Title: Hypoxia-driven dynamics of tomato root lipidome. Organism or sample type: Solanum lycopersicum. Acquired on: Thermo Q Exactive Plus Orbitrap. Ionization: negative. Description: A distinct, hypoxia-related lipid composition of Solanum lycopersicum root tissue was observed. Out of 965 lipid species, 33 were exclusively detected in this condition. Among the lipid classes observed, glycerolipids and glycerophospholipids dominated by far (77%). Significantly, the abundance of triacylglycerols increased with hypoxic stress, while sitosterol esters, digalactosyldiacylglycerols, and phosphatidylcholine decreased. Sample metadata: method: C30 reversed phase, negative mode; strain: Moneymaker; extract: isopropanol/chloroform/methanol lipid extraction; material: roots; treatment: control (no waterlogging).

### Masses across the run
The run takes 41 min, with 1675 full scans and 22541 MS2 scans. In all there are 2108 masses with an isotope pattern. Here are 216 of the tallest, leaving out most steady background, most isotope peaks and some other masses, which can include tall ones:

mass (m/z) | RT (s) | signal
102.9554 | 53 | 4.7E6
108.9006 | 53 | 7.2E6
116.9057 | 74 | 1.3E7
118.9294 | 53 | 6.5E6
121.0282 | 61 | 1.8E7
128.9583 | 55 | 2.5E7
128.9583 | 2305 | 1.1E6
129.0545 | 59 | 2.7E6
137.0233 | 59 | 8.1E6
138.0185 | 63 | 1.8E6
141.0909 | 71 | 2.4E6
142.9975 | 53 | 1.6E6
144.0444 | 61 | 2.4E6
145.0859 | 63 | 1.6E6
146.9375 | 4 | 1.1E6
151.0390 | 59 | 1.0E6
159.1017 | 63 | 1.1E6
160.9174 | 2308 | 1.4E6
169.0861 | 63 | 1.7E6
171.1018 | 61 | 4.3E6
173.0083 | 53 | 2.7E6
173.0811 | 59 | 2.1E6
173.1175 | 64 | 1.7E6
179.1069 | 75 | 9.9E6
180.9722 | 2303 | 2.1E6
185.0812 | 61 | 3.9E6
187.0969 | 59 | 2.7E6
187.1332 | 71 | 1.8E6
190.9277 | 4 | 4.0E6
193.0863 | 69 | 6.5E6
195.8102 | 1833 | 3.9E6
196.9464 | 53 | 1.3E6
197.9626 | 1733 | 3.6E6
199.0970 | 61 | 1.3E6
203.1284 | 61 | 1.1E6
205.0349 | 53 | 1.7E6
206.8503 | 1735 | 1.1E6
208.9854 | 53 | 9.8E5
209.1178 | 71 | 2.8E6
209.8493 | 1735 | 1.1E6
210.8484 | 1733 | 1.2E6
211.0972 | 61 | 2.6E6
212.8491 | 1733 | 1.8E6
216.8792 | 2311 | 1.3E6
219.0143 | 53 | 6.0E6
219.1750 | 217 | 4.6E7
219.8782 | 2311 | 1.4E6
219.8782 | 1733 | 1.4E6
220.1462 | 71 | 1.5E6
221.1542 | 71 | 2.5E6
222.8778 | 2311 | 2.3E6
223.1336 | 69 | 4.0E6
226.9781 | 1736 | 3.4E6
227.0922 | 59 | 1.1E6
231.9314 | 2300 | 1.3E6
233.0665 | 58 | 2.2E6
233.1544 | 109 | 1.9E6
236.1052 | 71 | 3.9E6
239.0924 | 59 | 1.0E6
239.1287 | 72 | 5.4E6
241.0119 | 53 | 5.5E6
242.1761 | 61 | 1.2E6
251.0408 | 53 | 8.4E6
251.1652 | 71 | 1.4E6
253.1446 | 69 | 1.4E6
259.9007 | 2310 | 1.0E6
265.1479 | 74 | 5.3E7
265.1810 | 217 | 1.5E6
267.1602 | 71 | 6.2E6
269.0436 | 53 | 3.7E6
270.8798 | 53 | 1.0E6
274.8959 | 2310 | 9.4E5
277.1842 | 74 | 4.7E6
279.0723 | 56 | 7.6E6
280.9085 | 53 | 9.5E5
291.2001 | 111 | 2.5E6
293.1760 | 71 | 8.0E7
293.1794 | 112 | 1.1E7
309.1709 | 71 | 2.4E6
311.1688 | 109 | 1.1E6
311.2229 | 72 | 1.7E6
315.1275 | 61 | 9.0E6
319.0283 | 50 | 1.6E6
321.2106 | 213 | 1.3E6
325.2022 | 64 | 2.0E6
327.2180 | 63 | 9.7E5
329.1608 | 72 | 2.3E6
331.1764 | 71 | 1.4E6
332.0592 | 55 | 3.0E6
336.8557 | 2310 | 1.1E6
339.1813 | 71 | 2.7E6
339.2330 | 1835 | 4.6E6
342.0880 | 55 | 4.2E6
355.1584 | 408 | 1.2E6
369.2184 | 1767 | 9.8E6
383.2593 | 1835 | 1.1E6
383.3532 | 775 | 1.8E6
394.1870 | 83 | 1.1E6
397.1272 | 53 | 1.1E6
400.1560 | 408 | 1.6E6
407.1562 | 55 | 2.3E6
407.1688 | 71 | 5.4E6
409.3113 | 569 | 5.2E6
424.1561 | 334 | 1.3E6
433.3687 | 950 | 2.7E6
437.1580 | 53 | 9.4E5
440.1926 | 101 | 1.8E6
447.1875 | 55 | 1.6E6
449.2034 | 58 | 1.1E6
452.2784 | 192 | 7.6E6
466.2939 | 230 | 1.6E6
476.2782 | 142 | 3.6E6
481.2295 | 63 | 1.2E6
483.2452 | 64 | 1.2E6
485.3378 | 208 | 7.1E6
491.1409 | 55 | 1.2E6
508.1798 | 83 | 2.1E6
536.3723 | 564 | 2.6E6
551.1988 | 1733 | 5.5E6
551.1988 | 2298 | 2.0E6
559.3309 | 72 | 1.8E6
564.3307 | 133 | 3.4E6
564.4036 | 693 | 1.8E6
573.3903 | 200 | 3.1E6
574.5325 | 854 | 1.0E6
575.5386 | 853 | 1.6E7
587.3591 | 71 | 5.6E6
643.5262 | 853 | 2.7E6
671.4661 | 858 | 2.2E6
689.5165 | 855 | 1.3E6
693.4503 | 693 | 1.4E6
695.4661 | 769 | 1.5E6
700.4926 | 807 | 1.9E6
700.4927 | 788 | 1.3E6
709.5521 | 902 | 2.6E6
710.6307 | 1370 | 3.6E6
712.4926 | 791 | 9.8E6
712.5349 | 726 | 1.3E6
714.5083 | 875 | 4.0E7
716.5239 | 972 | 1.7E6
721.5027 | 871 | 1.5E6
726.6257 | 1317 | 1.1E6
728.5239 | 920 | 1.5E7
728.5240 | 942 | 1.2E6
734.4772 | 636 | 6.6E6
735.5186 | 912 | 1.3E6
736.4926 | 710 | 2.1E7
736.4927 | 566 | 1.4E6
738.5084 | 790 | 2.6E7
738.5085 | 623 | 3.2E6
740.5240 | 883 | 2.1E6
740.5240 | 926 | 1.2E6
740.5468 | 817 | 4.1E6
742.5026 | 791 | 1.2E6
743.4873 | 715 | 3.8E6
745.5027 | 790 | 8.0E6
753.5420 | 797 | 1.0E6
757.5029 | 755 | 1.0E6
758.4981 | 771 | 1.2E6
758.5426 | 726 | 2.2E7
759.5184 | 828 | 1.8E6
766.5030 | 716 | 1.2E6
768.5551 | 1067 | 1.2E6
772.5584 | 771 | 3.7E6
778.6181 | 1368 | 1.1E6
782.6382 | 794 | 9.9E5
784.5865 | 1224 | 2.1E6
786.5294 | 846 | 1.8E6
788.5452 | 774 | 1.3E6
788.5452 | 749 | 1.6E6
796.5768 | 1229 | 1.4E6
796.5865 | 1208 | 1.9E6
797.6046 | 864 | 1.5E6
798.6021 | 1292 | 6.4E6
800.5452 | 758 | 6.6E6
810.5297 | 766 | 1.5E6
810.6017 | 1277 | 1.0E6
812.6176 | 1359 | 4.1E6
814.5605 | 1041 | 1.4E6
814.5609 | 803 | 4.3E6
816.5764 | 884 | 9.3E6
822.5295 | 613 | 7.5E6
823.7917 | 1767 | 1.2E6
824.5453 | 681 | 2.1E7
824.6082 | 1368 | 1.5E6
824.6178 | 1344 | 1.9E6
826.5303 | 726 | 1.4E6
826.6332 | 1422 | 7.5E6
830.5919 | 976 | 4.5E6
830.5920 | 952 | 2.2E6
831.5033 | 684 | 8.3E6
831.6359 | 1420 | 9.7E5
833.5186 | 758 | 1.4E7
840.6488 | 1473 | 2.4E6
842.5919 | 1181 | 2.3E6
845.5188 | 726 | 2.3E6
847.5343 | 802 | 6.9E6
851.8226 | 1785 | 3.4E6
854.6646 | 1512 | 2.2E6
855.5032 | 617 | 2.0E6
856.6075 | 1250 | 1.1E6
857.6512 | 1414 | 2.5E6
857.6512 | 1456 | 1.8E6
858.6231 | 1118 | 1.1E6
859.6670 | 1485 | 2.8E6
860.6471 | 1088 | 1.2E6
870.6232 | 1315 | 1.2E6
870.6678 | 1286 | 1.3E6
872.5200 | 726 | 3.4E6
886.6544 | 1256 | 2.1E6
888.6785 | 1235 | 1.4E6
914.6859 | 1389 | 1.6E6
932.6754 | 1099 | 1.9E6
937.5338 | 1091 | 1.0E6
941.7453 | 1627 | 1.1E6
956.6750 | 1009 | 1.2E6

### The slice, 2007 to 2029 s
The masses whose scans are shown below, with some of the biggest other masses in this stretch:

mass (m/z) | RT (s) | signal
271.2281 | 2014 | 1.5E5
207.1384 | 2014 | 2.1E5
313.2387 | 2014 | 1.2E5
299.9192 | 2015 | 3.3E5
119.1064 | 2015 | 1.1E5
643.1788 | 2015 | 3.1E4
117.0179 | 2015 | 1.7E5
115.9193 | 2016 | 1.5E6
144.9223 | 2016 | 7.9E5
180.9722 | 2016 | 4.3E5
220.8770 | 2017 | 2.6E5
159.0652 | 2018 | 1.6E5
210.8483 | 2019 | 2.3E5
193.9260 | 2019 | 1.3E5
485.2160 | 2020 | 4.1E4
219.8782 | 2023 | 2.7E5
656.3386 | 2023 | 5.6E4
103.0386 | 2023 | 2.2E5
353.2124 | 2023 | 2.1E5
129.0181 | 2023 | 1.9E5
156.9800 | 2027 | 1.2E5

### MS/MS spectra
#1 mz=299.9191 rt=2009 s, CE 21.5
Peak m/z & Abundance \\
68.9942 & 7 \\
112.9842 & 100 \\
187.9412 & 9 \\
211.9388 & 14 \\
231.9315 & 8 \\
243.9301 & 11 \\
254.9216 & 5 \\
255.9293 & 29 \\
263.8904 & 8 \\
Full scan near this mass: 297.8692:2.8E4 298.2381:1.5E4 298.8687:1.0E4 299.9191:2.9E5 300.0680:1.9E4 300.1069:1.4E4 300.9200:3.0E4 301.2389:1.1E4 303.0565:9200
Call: Reads as inorganic or metal-containing ion. (p = 0.80)

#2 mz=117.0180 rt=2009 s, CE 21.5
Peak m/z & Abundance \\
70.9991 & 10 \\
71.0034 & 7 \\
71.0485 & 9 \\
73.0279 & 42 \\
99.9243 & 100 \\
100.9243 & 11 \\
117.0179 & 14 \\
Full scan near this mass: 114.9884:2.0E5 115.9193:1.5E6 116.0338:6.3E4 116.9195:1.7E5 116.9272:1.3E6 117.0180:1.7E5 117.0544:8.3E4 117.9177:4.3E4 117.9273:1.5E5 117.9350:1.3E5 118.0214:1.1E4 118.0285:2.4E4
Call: Reads as inorganic or metal-containing ion. (p = 0.80) The spectrum may be mixed.

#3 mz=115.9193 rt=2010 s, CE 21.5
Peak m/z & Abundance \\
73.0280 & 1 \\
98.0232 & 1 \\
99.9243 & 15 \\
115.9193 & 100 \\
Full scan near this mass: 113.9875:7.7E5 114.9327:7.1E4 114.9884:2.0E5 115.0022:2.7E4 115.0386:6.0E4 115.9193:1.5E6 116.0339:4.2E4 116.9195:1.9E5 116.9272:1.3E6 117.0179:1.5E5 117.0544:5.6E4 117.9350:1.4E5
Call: Reads as inorganic or metal-containing ion. A better scan would help confirm this. (p = 0.78)

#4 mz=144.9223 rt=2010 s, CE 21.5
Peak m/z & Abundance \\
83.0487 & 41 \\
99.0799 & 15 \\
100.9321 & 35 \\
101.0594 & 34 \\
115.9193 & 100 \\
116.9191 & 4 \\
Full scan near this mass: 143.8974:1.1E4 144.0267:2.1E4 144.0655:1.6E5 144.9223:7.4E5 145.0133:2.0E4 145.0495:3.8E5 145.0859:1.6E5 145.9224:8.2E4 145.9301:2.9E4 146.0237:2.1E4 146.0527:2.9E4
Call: Reads as inorganic or metal-containing ion. (p = 0.80)

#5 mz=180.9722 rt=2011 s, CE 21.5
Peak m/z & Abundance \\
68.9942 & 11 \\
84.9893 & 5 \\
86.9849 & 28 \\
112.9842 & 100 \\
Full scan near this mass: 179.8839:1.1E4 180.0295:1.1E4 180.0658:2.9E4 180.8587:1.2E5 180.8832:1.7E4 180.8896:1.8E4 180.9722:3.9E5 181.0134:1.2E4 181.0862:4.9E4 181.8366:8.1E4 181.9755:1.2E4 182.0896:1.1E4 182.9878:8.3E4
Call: Reads as inorganic or metal-containing ion. (p = 0.80)

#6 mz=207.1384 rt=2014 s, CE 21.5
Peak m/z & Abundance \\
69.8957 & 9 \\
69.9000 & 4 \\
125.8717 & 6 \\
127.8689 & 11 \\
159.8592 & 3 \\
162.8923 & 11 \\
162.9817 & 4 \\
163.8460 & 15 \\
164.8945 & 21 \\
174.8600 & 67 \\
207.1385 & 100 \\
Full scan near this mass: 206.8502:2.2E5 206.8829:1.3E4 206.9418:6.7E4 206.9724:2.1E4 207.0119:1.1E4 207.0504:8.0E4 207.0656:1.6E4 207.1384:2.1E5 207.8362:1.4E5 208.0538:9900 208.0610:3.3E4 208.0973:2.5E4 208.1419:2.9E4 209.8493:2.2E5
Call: Ion formula C13H19O2-; adduct and structure open. Possibly formed in the source. The spectrum may be mixed.

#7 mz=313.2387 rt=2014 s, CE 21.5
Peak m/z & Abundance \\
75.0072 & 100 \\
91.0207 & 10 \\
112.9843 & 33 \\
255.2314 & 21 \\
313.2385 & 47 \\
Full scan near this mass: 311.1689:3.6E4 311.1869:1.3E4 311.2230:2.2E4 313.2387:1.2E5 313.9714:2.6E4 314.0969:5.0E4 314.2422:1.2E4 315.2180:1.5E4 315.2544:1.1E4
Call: Likely formula C18H34O4 ([M-H]-, ion C18H33O4-). Some main peaks are unassigned, so the spectrum may be mixed.

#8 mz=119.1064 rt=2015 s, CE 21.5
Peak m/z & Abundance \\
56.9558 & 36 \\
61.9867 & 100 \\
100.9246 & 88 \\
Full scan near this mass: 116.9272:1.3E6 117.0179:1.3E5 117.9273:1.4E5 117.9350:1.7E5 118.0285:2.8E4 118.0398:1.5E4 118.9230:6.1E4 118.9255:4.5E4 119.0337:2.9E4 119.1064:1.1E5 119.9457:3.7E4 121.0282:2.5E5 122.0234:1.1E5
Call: Reads as inorganic or metal-containing ion. A better scan would help confirm this. (p = 0.78) The spectrum may be mixed.

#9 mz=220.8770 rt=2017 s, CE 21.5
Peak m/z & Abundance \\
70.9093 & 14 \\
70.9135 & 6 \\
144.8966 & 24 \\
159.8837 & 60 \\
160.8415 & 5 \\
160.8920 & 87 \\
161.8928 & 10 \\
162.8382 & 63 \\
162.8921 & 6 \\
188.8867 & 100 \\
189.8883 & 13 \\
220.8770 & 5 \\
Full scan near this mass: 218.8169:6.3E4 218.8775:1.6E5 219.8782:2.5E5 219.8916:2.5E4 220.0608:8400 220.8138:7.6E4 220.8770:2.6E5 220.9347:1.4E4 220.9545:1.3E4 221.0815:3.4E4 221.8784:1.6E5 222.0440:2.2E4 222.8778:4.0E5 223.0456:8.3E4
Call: Reads as inorganic or metal-containing ion. (p = 0.80)

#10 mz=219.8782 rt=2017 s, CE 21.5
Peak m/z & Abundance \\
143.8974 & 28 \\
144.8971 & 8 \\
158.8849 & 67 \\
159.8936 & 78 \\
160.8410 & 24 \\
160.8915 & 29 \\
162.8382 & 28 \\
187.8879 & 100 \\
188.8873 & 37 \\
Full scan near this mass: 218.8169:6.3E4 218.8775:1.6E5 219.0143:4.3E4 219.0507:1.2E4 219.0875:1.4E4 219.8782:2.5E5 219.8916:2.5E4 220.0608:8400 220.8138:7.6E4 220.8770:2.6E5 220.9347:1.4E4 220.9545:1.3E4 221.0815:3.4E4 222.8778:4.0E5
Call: Reads as inorganic or metal-containing ion. (p = 0.80)

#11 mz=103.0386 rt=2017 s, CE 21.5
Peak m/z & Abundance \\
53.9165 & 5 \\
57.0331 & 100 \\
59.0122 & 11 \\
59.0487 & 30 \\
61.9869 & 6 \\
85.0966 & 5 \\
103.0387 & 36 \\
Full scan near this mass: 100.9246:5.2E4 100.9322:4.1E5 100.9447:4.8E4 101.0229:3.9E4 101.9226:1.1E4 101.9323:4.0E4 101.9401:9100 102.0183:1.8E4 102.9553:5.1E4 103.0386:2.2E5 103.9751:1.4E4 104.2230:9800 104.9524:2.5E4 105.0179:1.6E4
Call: Neutral losses: CO2 to 59.0487, CH2O2 to 57.0331.

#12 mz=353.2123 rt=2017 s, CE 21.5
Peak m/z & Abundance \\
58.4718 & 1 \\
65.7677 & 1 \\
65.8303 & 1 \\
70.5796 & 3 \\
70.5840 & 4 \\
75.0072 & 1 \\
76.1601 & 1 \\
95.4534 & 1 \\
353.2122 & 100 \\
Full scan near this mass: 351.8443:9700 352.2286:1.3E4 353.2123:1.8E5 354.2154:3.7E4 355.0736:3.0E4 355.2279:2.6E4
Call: Ion formula probably C23H29O3-. A better scan would help confirm this.

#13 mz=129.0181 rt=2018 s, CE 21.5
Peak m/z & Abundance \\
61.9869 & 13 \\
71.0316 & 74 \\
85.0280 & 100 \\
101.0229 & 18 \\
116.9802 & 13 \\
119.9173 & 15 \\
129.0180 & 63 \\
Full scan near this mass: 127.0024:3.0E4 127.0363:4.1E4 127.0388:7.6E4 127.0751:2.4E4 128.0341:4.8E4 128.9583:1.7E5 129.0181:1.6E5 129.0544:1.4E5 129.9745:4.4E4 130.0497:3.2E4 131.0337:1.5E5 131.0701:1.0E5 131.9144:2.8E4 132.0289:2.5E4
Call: Reads as inorganic or metal-containing ion. A better scan would help confirm this. (p = 0.78) The spectrum may be mixed.

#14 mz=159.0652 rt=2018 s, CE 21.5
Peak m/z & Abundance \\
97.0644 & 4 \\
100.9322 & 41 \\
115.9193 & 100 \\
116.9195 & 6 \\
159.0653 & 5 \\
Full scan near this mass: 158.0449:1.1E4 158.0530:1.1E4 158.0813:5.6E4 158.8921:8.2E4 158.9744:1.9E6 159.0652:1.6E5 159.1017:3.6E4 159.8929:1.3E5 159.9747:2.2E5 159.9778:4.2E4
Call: Reads as inorganic or metal-containing ion. (p = 0.80) The spectrum may be mixed.

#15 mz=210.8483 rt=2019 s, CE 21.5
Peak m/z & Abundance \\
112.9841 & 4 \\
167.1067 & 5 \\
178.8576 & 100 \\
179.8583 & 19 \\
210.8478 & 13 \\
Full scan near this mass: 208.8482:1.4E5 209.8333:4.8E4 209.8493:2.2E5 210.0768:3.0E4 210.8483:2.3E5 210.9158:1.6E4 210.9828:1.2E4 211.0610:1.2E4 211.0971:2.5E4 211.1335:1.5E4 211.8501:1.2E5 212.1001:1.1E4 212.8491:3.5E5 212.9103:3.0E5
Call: Reads as inorganic or metal-containing ion. (p = 0.80)

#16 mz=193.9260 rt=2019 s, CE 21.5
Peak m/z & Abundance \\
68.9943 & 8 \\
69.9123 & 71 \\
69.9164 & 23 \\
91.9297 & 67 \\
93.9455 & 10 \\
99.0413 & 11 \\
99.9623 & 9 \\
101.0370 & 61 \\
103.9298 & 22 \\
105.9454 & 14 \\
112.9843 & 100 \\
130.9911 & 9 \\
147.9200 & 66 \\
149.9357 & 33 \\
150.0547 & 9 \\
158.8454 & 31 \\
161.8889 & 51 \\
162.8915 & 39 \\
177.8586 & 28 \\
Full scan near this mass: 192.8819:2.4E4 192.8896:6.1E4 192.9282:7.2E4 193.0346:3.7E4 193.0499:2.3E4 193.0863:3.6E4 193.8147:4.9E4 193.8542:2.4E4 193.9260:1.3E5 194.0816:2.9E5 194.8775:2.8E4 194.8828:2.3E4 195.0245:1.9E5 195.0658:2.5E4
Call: Reads as inorganic or metal-containing ion. (p = 0.80) The spectrum may be mixed.

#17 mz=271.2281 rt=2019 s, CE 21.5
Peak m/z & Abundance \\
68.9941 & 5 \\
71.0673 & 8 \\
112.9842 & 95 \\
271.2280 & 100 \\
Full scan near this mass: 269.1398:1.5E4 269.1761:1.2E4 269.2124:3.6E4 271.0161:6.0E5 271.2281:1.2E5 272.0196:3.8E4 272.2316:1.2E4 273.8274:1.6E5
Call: Ion formula probably C16H31O3-. A better scan would help confirm this. The spectrum may be mixed.

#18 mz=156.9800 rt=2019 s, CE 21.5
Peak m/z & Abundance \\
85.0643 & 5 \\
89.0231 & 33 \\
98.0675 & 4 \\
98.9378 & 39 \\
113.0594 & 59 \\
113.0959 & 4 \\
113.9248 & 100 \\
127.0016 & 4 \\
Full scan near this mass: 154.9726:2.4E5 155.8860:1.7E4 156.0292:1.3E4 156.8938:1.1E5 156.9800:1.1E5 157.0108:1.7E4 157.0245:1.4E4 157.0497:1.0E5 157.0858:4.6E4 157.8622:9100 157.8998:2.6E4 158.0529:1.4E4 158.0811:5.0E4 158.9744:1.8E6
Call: Reads as inorganic or metal-containing ion. A better scan would help confirm this. (p = 0.78) The spectrum may be mixed.

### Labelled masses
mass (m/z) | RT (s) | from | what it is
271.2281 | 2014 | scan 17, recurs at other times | tentatively C16H31O3- (the spectrum may be mixed) (perhaps background, or a peak's tail)
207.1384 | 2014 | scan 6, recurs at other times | probably C13H19O2- (the spectrum may be mixed) (perhaps background, or a peak's tail)
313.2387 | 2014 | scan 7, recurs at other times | probably C18H34O4 [M-H]- (the spectrum may be mixed) (perhaps background, or a peak's tail)
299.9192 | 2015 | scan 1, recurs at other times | probably an inorganic or metal-containing ion (perhaps background, or a peak's tail)
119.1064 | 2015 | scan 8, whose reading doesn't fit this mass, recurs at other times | unlabelled (perhaps background, or a peak's tail)
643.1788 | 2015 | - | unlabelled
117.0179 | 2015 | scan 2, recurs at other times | probably an inorganic or metal-containing ion (perhaps background, or a peak's tail)
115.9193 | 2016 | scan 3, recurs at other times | probably an inorganic or metal-containing ion (perhaps background, or a peak's tail)
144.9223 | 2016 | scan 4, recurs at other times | probably an inorganic or metal-containing ion (perhaps background, or a peak's tail)
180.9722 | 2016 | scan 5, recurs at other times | probably an inorganic or metal-containing ion (perhaps background, or a peak's tail)
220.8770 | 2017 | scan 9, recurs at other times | probably an inorganic or metal-containing ion (perhaps background, or a peak's tail)
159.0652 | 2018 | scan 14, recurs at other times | probably an inorganic or metal-containing ion (perhaps background, or a peak's tail)
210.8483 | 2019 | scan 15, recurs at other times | probably an inorganic or metal-containing ion (perhaps background, or a peak's tail)
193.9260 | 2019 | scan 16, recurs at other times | probably an inorganic or metal-containing ion (perhaps background, or a peak's tail)
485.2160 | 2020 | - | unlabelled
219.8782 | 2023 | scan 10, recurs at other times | probably an inorganic or metal-containing ion (perhaps background, or a peak's tail)
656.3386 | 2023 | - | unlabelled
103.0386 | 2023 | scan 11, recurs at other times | unlabelled (perhaps background, or a peak's tail)
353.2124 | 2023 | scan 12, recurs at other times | tentatively C23H29O3- (perhaps background, or a peak's tail)
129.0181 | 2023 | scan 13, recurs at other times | probably an inorganic or metal-containing ion (perhaps background, or a peak's tail)
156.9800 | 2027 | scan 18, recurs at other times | probably an inorganic or metal-containing ion (perhaps background, or a peak's tail)